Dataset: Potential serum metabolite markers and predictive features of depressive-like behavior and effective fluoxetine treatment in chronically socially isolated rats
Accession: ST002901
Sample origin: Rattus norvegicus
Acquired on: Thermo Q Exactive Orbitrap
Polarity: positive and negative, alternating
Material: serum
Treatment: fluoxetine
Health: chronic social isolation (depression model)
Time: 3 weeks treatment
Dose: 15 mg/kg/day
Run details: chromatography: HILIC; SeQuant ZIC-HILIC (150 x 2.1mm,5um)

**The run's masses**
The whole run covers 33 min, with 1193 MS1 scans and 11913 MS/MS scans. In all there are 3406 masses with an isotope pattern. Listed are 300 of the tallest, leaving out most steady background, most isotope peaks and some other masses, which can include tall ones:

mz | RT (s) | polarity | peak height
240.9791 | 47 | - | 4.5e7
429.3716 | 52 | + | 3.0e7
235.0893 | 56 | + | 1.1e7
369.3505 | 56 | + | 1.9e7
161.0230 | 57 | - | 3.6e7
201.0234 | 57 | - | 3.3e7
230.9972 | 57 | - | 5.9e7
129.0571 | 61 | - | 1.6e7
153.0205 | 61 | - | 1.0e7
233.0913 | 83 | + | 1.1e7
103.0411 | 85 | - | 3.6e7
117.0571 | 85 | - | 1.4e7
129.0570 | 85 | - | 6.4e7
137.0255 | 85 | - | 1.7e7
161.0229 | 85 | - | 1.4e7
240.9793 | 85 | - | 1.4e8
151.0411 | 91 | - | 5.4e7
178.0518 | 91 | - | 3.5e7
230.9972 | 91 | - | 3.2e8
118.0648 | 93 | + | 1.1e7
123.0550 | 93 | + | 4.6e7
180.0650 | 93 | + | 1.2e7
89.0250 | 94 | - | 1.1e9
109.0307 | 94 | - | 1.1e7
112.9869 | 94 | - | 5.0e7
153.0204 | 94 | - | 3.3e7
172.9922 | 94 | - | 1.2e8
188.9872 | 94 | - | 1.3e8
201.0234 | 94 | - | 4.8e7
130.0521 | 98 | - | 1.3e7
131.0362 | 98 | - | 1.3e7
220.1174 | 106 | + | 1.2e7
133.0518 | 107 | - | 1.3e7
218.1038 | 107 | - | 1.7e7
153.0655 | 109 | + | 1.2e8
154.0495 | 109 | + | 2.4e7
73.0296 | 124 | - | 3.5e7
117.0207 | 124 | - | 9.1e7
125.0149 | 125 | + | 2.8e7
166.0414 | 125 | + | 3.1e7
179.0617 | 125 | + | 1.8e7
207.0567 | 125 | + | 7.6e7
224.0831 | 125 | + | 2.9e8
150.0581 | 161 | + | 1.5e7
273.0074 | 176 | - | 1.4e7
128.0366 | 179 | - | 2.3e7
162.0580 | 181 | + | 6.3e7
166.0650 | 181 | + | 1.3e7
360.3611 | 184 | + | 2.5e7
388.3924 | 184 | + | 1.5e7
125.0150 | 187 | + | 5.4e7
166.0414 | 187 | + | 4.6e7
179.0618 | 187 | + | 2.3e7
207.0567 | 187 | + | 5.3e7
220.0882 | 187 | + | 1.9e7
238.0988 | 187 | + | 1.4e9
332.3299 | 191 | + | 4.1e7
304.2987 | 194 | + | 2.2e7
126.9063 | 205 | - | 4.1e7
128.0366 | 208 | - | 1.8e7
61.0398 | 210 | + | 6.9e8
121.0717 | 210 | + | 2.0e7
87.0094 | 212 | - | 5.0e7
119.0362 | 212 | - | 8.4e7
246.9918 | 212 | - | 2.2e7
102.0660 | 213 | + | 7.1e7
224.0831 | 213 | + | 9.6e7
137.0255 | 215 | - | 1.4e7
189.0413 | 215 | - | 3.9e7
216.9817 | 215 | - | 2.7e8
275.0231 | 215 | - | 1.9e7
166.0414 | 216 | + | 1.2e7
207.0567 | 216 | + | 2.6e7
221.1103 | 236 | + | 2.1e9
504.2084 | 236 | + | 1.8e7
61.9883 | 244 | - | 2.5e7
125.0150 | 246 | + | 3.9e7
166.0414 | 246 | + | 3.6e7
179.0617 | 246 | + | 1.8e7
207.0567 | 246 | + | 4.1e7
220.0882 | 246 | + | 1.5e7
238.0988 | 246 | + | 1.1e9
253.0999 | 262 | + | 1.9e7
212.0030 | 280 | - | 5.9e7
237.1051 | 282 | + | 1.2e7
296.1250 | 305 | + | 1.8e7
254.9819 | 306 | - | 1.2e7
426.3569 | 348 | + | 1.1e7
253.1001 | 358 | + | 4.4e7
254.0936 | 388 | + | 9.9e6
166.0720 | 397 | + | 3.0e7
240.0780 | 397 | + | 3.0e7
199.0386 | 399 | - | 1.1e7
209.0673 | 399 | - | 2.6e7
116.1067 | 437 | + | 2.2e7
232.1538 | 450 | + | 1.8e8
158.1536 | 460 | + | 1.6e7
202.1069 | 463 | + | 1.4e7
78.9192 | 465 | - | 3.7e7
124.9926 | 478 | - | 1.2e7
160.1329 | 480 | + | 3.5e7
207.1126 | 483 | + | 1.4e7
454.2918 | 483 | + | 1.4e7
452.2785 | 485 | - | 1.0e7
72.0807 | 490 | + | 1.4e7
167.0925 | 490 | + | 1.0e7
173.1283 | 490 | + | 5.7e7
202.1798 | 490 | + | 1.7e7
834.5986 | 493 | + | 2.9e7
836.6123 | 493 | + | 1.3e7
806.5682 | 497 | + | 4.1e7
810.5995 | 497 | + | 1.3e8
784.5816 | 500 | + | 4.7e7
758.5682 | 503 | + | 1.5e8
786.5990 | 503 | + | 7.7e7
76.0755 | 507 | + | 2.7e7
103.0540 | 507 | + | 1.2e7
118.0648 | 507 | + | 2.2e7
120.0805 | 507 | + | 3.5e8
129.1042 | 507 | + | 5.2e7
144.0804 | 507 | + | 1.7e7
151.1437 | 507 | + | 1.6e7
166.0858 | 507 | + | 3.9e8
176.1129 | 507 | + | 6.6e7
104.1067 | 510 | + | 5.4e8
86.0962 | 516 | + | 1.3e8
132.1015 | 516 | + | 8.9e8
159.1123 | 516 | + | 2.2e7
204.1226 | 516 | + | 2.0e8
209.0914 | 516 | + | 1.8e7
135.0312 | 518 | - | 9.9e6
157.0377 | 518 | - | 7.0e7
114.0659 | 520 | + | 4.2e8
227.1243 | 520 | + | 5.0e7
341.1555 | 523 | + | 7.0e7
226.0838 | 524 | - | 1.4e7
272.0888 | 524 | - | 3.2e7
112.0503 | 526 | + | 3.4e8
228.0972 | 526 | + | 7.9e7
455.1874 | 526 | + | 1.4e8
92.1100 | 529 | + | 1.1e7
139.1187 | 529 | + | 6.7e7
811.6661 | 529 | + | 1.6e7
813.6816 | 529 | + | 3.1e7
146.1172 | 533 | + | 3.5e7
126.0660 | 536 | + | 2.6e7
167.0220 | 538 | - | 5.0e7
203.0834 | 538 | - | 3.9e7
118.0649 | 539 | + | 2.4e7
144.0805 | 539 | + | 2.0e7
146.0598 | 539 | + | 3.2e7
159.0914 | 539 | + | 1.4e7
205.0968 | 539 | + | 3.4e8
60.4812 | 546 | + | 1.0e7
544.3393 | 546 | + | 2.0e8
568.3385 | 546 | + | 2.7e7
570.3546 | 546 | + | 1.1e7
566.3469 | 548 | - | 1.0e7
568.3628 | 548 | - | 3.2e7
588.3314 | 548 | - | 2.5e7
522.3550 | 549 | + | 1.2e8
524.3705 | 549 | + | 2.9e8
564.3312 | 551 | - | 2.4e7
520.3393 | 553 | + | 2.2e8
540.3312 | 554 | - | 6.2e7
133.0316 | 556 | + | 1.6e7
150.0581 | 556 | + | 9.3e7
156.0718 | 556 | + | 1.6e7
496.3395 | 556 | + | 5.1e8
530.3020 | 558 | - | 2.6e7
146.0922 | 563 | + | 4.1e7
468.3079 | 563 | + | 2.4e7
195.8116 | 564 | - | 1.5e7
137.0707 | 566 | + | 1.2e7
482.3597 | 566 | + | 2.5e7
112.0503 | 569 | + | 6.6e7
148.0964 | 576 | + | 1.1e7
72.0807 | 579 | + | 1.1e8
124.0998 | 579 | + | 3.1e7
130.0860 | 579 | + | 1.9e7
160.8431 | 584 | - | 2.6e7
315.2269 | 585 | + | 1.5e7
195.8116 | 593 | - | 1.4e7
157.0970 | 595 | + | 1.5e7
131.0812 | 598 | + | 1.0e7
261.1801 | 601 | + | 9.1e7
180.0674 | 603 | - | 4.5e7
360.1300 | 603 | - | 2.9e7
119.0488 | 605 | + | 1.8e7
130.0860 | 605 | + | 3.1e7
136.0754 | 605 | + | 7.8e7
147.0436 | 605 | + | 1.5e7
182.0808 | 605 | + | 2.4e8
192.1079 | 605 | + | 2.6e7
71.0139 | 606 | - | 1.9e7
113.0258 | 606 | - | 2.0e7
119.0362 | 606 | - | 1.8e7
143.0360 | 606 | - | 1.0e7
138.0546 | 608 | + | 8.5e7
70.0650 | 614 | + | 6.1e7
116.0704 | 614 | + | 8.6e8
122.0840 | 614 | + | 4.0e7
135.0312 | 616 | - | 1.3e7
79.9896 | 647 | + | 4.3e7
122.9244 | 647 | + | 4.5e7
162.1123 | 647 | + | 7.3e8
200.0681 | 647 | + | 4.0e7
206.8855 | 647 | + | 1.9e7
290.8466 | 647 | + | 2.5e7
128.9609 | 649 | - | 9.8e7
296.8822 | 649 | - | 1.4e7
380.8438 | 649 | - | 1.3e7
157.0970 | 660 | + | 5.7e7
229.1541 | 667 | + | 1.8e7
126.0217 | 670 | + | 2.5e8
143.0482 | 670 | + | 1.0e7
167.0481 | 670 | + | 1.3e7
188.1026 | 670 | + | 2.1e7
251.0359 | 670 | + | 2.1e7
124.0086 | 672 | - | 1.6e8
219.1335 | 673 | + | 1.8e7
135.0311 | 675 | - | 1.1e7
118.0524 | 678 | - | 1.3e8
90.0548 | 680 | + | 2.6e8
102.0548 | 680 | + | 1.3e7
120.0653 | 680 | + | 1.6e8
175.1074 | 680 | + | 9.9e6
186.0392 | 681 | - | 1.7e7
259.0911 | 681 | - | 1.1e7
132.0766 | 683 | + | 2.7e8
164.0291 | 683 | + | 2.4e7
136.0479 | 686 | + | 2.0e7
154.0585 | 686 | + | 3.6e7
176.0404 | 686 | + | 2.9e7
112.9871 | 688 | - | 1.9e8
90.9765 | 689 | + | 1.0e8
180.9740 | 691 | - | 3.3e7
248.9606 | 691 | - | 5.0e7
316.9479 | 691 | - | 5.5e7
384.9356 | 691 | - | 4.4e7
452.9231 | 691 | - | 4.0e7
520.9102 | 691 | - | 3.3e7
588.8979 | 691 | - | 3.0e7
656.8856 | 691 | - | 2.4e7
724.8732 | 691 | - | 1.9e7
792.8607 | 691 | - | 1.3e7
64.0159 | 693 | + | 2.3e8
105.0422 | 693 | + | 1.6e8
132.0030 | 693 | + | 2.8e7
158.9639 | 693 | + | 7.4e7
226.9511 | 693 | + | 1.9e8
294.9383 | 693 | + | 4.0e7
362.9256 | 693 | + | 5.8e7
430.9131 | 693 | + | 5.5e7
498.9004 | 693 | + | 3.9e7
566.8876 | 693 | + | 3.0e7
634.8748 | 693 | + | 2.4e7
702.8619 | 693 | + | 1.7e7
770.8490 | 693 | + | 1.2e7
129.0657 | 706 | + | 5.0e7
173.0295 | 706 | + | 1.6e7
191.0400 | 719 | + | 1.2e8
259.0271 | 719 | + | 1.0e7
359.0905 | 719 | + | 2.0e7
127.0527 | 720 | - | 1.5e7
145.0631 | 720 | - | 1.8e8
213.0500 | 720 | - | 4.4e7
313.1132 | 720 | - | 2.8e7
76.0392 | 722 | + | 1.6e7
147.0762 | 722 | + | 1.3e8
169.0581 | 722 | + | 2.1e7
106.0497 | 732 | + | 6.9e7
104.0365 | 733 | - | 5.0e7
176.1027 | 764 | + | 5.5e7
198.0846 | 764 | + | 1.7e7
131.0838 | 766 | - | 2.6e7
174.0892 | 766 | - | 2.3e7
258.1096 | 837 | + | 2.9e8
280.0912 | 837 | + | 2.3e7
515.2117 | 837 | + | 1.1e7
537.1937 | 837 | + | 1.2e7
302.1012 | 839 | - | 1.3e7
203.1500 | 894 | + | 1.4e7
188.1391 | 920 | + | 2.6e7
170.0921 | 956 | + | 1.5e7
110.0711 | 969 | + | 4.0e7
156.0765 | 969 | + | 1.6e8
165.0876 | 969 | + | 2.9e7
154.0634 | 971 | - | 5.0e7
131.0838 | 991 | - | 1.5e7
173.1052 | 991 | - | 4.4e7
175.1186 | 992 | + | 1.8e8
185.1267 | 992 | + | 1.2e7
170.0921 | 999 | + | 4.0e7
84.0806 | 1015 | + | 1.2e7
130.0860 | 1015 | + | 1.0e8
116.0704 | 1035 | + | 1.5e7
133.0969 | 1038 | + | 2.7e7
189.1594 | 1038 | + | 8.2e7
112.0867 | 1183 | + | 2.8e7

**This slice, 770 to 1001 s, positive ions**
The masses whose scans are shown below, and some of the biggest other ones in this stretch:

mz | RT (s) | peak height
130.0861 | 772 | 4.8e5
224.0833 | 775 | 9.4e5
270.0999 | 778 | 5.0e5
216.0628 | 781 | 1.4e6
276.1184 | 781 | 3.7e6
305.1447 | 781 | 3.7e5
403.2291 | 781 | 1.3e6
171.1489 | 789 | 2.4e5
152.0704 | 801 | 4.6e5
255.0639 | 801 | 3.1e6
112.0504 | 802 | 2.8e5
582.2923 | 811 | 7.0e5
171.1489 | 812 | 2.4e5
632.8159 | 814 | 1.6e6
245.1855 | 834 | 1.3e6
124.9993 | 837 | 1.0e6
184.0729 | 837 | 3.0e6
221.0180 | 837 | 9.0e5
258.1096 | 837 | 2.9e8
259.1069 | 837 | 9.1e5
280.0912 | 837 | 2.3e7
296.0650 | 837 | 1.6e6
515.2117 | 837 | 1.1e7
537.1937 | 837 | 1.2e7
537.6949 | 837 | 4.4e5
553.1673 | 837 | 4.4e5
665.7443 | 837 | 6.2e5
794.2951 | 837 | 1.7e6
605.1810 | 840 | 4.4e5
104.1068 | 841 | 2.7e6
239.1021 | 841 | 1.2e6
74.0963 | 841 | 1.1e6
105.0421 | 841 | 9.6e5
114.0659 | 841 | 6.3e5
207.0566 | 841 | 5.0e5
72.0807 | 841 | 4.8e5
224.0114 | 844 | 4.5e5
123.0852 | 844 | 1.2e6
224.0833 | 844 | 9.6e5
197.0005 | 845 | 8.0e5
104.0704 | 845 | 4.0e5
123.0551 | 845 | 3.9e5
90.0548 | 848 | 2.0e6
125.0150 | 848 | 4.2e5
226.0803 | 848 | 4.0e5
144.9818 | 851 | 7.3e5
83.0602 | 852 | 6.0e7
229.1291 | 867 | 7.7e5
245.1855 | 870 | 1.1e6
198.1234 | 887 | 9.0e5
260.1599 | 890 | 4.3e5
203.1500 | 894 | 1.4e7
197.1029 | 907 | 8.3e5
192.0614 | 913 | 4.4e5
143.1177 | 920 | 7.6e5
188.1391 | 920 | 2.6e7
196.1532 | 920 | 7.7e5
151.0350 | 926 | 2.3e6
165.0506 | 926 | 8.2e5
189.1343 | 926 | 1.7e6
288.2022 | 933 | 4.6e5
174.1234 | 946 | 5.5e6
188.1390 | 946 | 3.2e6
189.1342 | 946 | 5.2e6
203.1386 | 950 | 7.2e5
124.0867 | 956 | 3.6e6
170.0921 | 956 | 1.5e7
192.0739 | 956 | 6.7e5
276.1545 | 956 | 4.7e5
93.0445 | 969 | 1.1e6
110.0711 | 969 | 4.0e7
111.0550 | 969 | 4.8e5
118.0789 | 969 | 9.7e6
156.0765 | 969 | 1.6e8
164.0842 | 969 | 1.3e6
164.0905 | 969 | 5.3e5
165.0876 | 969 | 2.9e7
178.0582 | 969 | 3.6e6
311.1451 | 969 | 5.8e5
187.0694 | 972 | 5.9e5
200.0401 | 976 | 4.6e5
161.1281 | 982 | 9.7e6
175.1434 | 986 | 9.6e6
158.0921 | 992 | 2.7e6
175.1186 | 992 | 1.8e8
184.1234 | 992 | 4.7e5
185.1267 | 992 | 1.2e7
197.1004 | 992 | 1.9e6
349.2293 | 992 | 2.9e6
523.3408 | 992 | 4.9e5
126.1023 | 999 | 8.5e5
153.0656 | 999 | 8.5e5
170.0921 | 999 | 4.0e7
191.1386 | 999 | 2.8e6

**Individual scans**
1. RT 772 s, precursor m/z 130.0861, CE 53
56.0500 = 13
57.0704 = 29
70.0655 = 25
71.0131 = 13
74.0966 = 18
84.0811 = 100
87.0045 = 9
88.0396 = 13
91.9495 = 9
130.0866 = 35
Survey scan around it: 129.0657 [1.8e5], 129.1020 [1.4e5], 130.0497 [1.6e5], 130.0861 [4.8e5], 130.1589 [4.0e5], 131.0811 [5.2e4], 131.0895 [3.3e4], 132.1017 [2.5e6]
Ion C6H12NO2+, likely [M+H]+ of C6H11NO2; structure open. Estimated probability 0.98. Likely class: Carboxylic acids and derivatives.
Chance of each structure for C6H11NO2 [M+H]+: Pipecolic acid, O=C(O)C1CCCCN1, p=0.17; 2-iminohexanoic acid, CCCCC(=N)C(=O)O, p=0.04; something else, p=0.79
Peak assignments: 130.0866 C6H12NO2+ precursor; 88.0396 C3H6NO2+ (C3H6 lost); 84.0811 C5H10N+ (CH2O2 lost); 74.0966 C4H12N+ (C2O2 lost); 71.0131 C3H3O2+ (C3H9N lost); 70.0655 C4H8N+ (C2H4O2 lost); 57.0704 C4H9+ (C2H3NO2 lost); 56.0500 C3H6N+ (C3H6O2 lost)

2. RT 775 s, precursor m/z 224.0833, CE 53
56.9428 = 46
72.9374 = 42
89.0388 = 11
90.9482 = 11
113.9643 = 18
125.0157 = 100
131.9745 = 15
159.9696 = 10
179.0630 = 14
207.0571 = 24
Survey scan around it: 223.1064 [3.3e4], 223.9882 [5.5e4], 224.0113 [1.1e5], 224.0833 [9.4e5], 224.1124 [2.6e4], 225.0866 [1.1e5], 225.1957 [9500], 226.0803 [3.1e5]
Composition C12H15ClNO+; not identified further. Estimated probability 1.00. Likely class: Benzene and substituted derivatives.
Peak assignments: 207.0571 C12H12ClO+ (NH3 lost); 179.0630 C11H12Cl+ (CH3NO lost); 125.0157 C7H6Cl+ (C5H9NO lost); 89.0388 C7H5+

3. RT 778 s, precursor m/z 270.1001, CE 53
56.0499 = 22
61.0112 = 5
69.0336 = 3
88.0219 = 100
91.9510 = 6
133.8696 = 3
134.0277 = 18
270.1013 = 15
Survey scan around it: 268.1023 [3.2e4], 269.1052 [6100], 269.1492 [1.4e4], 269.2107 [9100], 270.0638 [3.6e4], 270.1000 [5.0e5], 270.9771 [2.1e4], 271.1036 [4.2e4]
Ion C9H20NO6S+, likely [M+H]+ of C9H19NO6S; structure open. Estimated probability 0.84.
Chance of each structure for C9H19NO6S [M+H]+: NC(CCSCC(O)C(O)C(O)CO)C(=O)O (in silico), p=0.18; something else, p=0.82
Peak assignments: 270.1013 C9H20NO6S+ precursor; 134.0277 C4H8NO2S+; 88.0219 C3H6NS+; 61.0112 C2H5S+; 56.0499 C3H6N+

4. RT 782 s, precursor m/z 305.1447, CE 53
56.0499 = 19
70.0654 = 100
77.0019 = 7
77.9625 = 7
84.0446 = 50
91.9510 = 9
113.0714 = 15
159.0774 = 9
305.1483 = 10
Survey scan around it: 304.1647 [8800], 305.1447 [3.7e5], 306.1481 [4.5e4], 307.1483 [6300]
Ion C11H21N4O6+, likely [M+H]+ of C11H20N4O6; structure open. Estimated probability 0.98. Likely class: Carboxylic acids and derivatives.
Chance of each structure for C11H20N4O6 [M+H]+: gamma-glutamylcitrulline, NC(=O)NCCCC(NC(=O)CCC(N)C(=O)O)C(=O)O, p=0.45; NC(=O)NCCCC(N)C(=O)NC(CCC(=O)O)C(=O)O (in silico), p=0.07; something else, p=0.48
Peak assignments: 305.1483 C11H21N4O6+ precursor; 159.0774 C6H11N2O3+; 113.0714 C5H9N2O+; 84.0446 C4H6NO+; 70.0654 C4H8N+; 56.0499 C3H6N+

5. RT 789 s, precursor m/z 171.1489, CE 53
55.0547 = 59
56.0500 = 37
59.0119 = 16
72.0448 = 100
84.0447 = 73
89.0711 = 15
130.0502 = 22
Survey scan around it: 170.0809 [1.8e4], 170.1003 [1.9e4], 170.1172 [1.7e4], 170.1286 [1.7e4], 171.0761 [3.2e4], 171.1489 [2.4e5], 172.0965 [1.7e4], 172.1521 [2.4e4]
Ion C9H19N2O+, likely [M+H]+ of C9H18N2O; structure open. Estimated probability 0.91.
Chance of each structure for C9H18N2O [M+H]+: 3-Cyclohexyl-1,1-dimethylurea, CN(C)C(=O)NC1CCCCC1, p=0.16; something else, p=0.84
Peak assignments: 89.0711 C3H9N2O+ (C6H10 lost); 84.0447 C4H6NO+ (C5H13N lost); 72.0448 C3H6NO+ (C6H13N lost); 56.0500 C3H6N+; 55.0547 C4H7+

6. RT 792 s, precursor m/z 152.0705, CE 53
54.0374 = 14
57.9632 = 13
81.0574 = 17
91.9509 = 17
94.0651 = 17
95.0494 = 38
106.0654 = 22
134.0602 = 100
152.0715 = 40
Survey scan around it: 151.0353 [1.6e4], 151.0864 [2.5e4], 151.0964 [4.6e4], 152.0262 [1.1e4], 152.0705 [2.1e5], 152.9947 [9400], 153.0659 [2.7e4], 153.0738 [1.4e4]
Ion C8H10NO2+, likely [M+H]+ of C8H9NO2; structure open. Estimated probability 0.91.
Peak assignments: 152.0715 C8H10NO2+ precursor; 134.0602 C8H8NO+ (H2O lost); 106.0654 C7H8N+ (CH2O2 lost); 95.0494 C6H7O+ (C2H3NO lost); 94.0651 C6H8N+ (C2H2O2 lost)

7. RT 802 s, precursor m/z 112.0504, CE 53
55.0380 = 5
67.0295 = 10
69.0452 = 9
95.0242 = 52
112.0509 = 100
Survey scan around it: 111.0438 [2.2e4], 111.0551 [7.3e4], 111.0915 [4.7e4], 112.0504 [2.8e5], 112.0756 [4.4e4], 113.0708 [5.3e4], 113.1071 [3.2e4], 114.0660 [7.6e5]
Ion C4H6N3O+, likely [M+H]+ of C4H5N3O; structure open. Estimated probability 1.00.
Chance of each structure for C4H5N3O [M+H]+: Cytosine, N=c1ccnc(O)[nH]1, p=0.18; 3-oxa-1-azabicyclo[3.1.0]hexane-2,4-diimine, N=C1OC(=N)N2CC12, p=0.04; 4-methanimidoyl-1,3-dihydroimidazol-2-one, N=Cc1c[nH]c(=O)[nH]1, p=0.04; something else, p=0.74
Peak assignments: 112.0509 C4H6N3O+ precursor; 95.0242 C4H3N2O+ (NH3 lost); 69.0452 C3H5N2+ (HNCO lost); 67.0295 C3H3N2+ (CH3NO lost)

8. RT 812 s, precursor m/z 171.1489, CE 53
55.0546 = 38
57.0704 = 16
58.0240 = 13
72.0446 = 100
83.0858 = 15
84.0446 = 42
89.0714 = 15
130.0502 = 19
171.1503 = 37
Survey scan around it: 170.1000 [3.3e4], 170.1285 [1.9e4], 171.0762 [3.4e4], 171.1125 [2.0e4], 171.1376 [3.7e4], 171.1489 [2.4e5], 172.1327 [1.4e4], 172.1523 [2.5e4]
Ion C9H19N2O+, likely [M+H]+ of C9H18N2O; structure open. Estimated probability 0.82.
Chance of each structure for C9H18N2O [M+H]+: 3-Cyclohexyl-1,1-dimethylurea, CN(C)C(=O)NC1CCCCC1, p=0.29; N,N,4,4,6-pentamethyl-5,6-dihydro-1,3-oxazin-2-amine, CC1CC(C)(C)N=C(N(C)C)O1, p=0.10; something else, p=0.61
Peak assignments: 171.1503 C9H19N2O+ precursor; 89.0714 C3H9N2O+ (C6H10 lost); 84.0446 C4H6NO+ (C5H13N lost); 83.0858 C6H11+ (C3H8N2O lost); 72.0446 C3H6NO+ (C6H13N lost); 57.0704 C4H9+; 55.0546 C4H7+

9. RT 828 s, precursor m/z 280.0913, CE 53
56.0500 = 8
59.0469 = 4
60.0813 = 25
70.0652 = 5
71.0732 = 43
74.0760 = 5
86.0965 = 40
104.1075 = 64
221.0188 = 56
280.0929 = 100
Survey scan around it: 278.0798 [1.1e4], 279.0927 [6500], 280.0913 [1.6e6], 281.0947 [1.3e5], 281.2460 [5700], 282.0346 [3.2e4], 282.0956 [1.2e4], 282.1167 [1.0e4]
C8H20NO6P, seen as [M+Na]+. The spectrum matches Glycero-3-phosphocholine, C[N+](C)(C)CCOP(=O)([O-])OCC(O)CO (MSI level 2). Compound class: Lipids and lipid-like molecules > Glycerophospholipids.
Peak assignments: 280.0929 C8H20NNaO6P+ precursor; 221.0188 C5H11NaO6P+ from *CCOP(=O)([O-])OCC(O)CO; 104.1075 C5H14NO+ choline; 86.0965 C5H12N+; 60.0813 C3H10N+ protonated trimethylamine; 56.0500 C3H6N+

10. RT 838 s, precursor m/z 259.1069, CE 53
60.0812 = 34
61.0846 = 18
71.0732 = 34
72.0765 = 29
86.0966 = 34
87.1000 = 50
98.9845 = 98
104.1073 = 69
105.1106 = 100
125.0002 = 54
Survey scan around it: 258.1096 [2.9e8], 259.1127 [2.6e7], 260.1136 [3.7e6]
Not annotated. The spectrum may be mixed.

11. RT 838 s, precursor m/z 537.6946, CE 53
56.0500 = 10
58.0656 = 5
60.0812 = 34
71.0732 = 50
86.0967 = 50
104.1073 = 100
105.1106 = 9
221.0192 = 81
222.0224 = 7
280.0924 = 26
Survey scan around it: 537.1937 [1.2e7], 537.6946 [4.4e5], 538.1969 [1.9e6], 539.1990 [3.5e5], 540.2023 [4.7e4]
No annotation.

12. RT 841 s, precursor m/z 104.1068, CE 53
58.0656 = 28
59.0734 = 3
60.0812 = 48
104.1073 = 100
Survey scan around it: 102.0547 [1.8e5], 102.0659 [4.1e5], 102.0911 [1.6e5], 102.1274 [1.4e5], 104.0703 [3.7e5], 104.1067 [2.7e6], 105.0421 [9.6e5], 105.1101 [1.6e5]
Tentatively Choline, C[N+](C)(C)CCO (C5H14NO, [M]+). Estimated probability 0.67. Likely class: Organonitrogen compounds.
Chance of each structure for C5H14NO [M]+: Choline, C[N+](C)(C)CCO, p=0.67; something else, p=0.33
Peak assignments: 104.1073 C5H14NO+ precursor; 60.0812 C3H10N+ (C2H4O lost); 58.0656 C3H8N+ (C2H6O lost)

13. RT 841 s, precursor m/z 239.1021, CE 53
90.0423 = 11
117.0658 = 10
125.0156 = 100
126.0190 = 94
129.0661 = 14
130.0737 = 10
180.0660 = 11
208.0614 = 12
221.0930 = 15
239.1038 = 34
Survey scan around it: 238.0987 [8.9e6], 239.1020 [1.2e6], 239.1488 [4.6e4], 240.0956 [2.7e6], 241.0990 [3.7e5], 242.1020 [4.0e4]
Composition C13H17ClNO+; not identified further. The selected precursor is its M+1 isotope peak.

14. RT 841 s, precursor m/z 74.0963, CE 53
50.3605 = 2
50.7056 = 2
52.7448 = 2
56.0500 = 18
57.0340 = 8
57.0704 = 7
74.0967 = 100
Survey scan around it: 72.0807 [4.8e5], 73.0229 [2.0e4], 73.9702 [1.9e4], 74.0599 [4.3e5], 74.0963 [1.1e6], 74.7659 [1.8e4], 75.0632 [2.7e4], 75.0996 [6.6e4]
Best ion formula, uncertain: C4H12N+.

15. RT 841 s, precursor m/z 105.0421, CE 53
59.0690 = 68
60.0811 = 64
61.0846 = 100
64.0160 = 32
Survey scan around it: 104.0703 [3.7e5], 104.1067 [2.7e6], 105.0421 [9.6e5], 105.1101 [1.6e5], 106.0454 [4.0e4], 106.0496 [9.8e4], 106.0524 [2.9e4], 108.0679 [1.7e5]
Composition C4H6N2Na+; not identified further. This ion alone may not settle the call.

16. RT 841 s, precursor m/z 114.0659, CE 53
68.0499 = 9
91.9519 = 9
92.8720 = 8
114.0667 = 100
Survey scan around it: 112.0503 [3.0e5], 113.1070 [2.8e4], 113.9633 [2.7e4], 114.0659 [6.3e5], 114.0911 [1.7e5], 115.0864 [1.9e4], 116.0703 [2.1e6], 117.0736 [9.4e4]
Best ion formula, uncertain: C4H8N3O+.

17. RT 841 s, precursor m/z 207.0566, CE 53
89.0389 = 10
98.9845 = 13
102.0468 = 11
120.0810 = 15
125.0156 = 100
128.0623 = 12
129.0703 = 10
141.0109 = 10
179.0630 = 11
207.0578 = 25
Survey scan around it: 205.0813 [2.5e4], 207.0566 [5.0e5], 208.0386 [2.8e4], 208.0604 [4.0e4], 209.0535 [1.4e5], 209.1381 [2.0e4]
Precursor loses CO to 179.0630. Ranked ion formulas (unconfirmed): C12H12ClO+, score 0.89; C11H12O2P+, score 0.10. Assuming C12H12ClO+: assigned ions: 179.0630 C11H12Cl+, 141.0109 C7H6ClO+, 129.0703 C10H9+, 125.0156 C7H6Cl+, 89.0389 C7H5+.

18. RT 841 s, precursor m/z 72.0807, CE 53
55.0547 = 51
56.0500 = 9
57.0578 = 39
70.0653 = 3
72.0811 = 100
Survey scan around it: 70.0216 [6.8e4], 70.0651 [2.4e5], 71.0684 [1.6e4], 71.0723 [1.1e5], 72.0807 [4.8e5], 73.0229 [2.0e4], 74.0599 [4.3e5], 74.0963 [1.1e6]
Composition C4H10N+; not identified further. Estimated probability 1.00.
Peak assignments: 72.0811 C4H10N+ precursor; 56.0500 C3H6N+ (CH4 lost); 55.0547 C4H7+ (NH3 lost)

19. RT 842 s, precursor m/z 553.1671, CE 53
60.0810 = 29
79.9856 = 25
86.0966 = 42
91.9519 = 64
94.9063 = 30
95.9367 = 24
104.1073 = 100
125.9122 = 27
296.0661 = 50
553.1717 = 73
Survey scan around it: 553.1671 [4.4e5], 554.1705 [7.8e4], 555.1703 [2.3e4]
This mass peaks at the same time as that of scan 9, and together they fit one molecule, C8H20NO6P, as [M+Na]+ there and [2M+K]+ here. So this ion is probably C16H40KN2O12P2+.
Peak assignments: 553.1717 C16H40KN2O12P2+ precursor; 104.1073 C5H14NO+; 86.0966 C5H12N+; 60.0810 C3H10N+

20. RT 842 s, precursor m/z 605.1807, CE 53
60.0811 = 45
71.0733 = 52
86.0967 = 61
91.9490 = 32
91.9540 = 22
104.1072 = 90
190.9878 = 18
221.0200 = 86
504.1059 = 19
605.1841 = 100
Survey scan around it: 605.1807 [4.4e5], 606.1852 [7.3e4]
Unassigned.

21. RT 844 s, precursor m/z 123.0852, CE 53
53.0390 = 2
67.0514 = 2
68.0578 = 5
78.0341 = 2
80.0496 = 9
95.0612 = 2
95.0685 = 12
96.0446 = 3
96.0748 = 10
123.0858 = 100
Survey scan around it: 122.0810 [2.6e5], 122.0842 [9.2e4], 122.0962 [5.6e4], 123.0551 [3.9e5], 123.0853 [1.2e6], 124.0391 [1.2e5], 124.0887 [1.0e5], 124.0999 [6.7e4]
Precursor loses HCN to 96.0748.

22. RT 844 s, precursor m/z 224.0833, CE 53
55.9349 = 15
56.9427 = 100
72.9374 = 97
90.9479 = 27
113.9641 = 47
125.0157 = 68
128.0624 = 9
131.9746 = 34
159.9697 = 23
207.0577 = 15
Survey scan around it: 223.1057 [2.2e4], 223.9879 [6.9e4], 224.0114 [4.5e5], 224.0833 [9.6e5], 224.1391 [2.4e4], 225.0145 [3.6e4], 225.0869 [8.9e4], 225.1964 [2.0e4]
Precursor loses NH3 to 207.0577.

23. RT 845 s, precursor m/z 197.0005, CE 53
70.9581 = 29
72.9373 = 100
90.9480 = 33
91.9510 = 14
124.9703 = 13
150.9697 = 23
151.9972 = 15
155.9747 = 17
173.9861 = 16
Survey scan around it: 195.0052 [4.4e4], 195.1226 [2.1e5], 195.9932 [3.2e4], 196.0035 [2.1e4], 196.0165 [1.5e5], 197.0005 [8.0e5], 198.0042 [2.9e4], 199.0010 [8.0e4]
Likely inorganic or metal-containing ion. Estimated probability 0.80.

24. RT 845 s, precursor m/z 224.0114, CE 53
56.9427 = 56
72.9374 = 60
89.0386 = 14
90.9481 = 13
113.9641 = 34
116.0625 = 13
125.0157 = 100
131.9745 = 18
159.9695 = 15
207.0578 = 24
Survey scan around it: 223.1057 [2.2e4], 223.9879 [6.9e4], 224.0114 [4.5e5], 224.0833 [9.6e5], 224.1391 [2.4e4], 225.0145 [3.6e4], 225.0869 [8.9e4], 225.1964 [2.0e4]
Not annotated. The spectrum may be mixed.

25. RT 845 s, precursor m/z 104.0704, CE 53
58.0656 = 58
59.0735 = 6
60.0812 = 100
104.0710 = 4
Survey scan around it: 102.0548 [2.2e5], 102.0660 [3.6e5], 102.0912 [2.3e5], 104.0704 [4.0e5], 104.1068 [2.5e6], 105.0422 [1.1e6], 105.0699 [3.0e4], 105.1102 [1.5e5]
Ion C4H10NO2+, likely [M+H]+ of C4H9NO2; structure open. Estimated probability 0.74. The spectrum may be mixed.
Peak assignments: 104.0710 C4H10NO2+ precursor; 60.0812 C3H10N+ (CO2 lost); 58.0656 C3H8N+ (CH2O2 lost)

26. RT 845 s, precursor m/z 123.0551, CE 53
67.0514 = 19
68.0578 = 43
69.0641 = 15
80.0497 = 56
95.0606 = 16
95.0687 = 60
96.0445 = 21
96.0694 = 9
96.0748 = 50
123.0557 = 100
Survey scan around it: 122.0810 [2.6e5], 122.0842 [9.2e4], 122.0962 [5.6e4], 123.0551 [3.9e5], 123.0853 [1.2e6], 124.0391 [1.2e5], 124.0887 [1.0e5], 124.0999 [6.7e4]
Composition C6H7N2O+; not identified further. The spectrum may be mixed.

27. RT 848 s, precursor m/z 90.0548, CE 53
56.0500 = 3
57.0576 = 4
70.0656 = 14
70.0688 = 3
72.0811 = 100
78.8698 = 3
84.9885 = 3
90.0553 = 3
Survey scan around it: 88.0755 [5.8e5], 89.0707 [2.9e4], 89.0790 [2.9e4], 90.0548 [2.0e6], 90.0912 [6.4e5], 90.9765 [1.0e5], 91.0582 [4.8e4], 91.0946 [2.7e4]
Composition C3H8NO2+; not identified further. Much of the strong signal is not assigned to this ion.

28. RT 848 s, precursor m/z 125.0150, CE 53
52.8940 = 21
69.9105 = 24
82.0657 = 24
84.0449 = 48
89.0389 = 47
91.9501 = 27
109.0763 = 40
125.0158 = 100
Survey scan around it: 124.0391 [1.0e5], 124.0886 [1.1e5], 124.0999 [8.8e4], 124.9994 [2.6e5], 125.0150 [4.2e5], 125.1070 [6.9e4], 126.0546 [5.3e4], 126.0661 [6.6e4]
Composition C7H6Cl+; not identified further. May be an in-source fragment.

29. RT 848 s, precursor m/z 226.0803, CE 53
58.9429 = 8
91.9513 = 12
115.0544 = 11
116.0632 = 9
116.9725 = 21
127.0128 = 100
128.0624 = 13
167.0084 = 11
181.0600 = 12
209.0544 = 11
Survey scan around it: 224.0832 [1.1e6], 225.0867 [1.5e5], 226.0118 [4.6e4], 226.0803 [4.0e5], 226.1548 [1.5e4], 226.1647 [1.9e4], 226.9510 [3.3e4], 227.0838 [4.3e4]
Composition C12H15ClNO+; not identified further. The selected precursor is its M+2 isotope peak.

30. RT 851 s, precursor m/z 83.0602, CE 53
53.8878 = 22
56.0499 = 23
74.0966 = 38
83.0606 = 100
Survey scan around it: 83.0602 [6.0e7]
Ion C4H7N2+, likely [M+H]+ of C4H6N2; structure open.

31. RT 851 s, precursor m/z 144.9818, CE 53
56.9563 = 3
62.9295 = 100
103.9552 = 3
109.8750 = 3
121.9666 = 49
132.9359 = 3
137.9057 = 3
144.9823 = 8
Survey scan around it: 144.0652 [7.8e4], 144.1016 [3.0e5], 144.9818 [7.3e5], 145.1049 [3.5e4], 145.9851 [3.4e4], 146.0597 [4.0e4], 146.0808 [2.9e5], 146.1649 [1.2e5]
Likely inorganic or metal-containing ion. Estimated probability 0.80.

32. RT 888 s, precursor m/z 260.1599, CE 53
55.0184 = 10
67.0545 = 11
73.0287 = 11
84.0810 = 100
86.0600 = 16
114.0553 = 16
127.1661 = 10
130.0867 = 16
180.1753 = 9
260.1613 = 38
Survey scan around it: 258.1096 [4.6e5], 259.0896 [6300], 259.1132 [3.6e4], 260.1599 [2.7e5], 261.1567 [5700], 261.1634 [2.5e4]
Ion C11H22N3O4+, likely [M+H]+ of C11H21N3O4; structure open. Estimated probability 0.93. Likely class: Carboxylic acids and derivatives.
Peak assignments: 260.1613 C11H22N3O4+ precursor; 130.0867 C6H12NO2+; 114.0553 C5H8NO2+; 86.0600 C4H8NO+; 84.0810 C5H10N+; 73.0287 C3H5O2+; 67.0545 C5H7+; 55.0184 C3H3O+

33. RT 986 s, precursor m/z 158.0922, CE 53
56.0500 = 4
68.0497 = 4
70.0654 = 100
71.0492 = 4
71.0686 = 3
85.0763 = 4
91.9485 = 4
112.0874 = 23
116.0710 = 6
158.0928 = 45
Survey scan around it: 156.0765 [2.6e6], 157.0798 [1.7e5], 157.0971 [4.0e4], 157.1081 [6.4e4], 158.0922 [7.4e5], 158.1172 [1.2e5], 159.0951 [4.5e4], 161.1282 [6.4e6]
Ion C6H12N3O2+, likely [M+H]+ of C6H11N3O2; structure open. Estimated probability 0.95. Likely class: Carboxylic acids and derivatives.
Chance of each structure for C6H11N3O2 [M+H]+: 2-amino-5-(cyanoamino)pentanoic acid, N#CNCCCC(N)C(=O)O, p=0.30; NC1=NCCCC(C(=O)O)N1, p=0.23; 2-amino-2-(propyliminomethylimino)acetic acid, CCCN=CN=C(N)C(=O)O, p=0.04; something else, p=0.43
Peak assignments: 158.0928 C6H12N3O2+ precursor; 116.0710 C5H10NO2+ (CH2N2 lost); 112.0874 C5H10N3+ (CH2O2 lost); 70.0654 C4H8N+ (C2H4N2O2 lost)

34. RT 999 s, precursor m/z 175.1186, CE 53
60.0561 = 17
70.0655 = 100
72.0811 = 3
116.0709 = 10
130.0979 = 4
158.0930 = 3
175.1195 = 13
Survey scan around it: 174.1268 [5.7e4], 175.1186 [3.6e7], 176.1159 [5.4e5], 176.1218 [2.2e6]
C6H14N4O2, seen as [M+H]+. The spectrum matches Arginine, N=C(N)NCCCC(N)C(=O)O (MSI level 2). Belongs to Carboxylic acids and derivatives.
Peak assignments: 175.1195 C6H15N4O2+ precursor; 130.0979 C5H12N3O+ (CH3NO lost); 116.0709 C5H10NO2+ from *CCCC(N)C(=O)O; 72.0811 C4H10N+; 70.0655 C4H8N+

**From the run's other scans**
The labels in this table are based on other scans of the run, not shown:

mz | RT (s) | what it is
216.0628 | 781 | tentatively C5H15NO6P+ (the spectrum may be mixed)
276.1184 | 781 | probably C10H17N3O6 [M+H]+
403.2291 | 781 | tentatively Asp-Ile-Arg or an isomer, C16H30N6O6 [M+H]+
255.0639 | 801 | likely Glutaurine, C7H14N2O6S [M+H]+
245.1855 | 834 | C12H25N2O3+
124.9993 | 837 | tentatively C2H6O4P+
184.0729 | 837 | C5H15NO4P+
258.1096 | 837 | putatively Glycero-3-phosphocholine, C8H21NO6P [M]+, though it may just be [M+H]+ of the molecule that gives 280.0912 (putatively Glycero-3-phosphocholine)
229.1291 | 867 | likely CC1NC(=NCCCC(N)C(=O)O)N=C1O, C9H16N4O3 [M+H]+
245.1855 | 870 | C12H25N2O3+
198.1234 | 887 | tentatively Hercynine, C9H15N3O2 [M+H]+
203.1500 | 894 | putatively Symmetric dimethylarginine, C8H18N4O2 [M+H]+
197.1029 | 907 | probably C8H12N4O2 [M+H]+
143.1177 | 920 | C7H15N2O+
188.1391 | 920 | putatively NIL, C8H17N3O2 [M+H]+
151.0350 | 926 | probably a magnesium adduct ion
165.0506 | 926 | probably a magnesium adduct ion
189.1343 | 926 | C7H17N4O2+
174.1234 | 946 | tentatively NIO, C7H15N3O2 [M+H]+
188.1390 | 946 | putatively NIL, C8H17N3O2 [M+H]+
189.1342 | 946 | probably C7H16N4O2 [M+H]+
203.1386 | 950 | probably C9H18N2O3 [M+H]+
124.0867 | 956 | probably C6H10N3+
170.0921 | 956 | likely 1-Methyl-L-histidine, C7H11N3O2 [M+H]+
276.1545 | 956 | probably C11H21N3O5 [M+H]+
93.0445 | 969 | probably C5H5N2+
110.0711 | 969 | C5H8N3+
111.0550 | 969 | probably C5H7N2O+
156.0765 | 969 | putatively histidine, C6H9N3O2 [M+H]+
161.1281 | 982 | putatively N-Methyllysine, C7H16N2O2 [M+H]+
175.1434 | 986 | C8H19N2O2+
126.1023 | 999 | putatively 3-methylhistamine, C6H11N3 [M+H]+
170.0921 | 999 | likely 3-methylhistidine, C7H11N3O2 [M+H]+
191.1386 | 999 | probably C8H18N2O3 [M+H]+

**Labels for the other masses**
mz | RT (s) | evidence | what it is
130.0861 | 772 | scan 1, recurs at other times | probably C6H11NO2 [M+H]+ (perhaps background, or a peak's tail)
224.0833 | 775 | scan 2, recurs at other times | C12H15ClNO+ (perhaps background, or a peak's tail)
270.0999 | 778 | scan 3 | probably C9H19NO6S [M+H]+
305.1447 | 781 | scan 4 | probably C11H20N4O6 [M+H]+
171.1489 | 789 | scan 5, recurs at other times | probably C9H18N2O [M+H]+ (perhaps background, or a peak's tail)
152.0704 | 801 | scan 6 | probably C8H9NO2 [M+H]+
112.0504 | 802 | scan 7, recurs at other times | probably C4H5N3O [M+H]+ (perhaps background, or a peak's tail)
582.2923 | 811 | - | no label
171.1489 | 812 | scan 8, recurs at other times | probably C9H18N2O [M+H]+ (perhaps background, or a peak's tail)
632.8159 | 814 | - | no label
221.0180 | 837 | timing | probably an in-source fragment of the molecule that gives 280.0912 (putatively Glycero-3-phosphocholine)
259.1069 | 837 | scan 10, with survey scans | probably an isotope peak of 258.1096
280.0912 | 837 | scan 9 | putatively Glycero-3-phosphocholine, C8H20NO6P [M+Na]+
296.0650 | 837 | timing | probably [M+K]+ of the molecule that gives 280.0912 (putatively Glycero-3-phosphocholine)
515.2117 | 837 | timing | probably [2M+H]+ of the molecule that gives 280.0912 (putatively Glycero-3-phosphocholine)
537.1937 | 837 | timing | probably [2M+Na]+ of the molecule that gives 280.0912 (putatively Glycero-3-phosphocholine)
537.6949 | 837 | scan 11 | no label
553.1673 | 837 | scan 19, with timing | probably [2M+K]+ of the molecule that gives 280.0912 (putatively Glycero-3-phosphocholine)
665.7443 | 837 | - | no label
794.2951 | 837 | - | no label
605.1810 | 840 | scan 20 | no label
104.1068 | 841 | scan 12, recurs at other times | tentatively Choline, C5H14NO [M]+ (perhaps background, or a peak's tail)
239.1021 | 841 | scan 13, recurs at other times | perhaps an isotope peak of C13H17ClNO+ (perhaps background, or a peak's tail)
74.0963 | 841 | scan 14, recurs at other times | tentatively C4H12N+ (perhaps background, or a peak's tail)
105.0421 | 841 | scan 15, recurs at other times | probably C4H6N2Na+ (perhaps background, or a peak's tail)
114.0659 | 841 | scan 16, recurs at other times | tentatively C4H8N3O+ (perhaps background, or a peak's tail)
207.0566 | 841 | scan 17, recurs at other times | no label (perhaps background, or a peak's tail)
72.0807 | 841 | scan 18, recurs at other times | C4H10N+ (perhaps background, or a peak's tail)
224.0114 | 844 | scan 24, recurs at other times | no label (perhaps background, or a peak's tail)
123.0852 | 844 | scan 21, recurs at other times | no label (perhaps background, or a peak's tail)
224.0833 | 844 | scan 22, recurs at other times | no label (perhaps background, or a peak's tail)
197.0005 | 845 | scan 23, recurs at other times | probably an inorganic or metal-containing ion (perhaps background, or a peak's tail)
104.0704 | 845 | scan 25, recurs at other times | probably C4H9NO2 [M+H]+ (the spectrum may be mixed) (perhaps background, or a peak's tail)
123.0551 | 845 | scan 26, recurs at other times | probably C6H7N2O+ (the spectrum may be mixed) (perhaps background, or a peak's tail)
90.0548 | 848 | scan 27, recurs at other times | probably C3H8NO2+ (the spectrum may be mixed) (perhaps background, or a peak's tail)
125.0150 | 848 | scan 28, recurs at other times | probably C7H6Cl+ (perhaps background, or a peak's tail)
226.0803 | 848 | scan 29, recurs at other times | perhaps an isotope peak of C12H15ClNO+ (perhaps background, or a peak's tail)
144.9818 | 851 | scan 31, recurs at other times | probably an inorganic or metal-containing ion (perhaps background, or a peak's tail)
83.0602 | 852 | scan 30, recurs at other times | probably C4H6N2 [M+H]+ (perhaps background, or a peak's tail)
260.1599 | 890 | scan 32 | probably C11H21N3O4 [M+H]+
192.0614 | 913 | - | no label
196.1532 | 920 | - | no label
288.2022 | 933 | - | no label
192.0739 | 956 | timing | probably [M+Na]+ of the molecule that gives 170.0921 (likely 1-Methyl-L-histidine)
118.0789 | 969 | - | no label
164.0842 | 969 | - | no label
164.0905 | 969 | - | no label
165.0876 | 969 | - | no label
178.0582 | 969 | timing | probably [M+Na]+ of the molecule that gives 156.0765 (putatively histidine)
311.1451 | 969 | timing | probably [2M+H]+ of the molecule that gives 156.0765 (putatively histidine)
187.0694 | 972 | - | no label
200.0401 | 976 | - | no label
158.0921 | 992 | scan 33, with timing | probably [M+H-NH3]+ of the molecule that gives 175.1186 (putatively Arginine)
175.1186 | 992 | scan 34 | putatively Arginine, C6H14N4O2 [M+H]+
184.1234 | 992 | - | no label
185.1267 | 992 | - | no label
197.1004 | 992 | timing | probably [M+Na]+ of the molecule that gives 175.1186 (putatively Arginine)
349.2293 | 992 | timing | probably [2M+H]+ of the molecule that gives 175.1186 (putatively Arginine)
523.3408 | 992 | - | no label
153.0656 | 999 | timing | probably [M+H-NH3]+ of the molecule that gives 170.0921 (likely 3-methylhistidine)

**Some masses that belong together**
- At 837 s, 6 masses probably come from one molecule, putatively Glycero-3-phosphocholine (C8H20NO6P): 280.0912 [M+Na]+, 296.0650 [M+K]+, 515.2117 [2M+H]+, 537.1937 [2M+Na]+, 553.1673 [2M+K]+ and 221.0180 fragment.
- At 956 s, 2 masses probably come from one molecule, likely 1-Methyl-L-histidine (C7H11N3O2): 170.0921 [M+H]+ and 192.0739 [M+Na]+.
- At 969 s, 3 masses probably come from one molecule, putatively histidine (C6H9N3O2): 156.0765 [M+H]+, 178.0582 [M+Na]+ and 311.1451 [2M+H]+.
- At 992 s, 4 masses probably come from one molecule, putatively Arginine (C6H14N4O2): 175.1186 [M+H]+, 197.1004 [M+Na]+, 349.2293 [2M+H]+ and 158.0921 [M+H-NH3]+.
- At 999 s, 2 masses probably come from one molecule, likely 3-methylhistidine (C7H11N3O2): 170.0921 [M+H]+ and 153.0656 [M+H-NH3]+.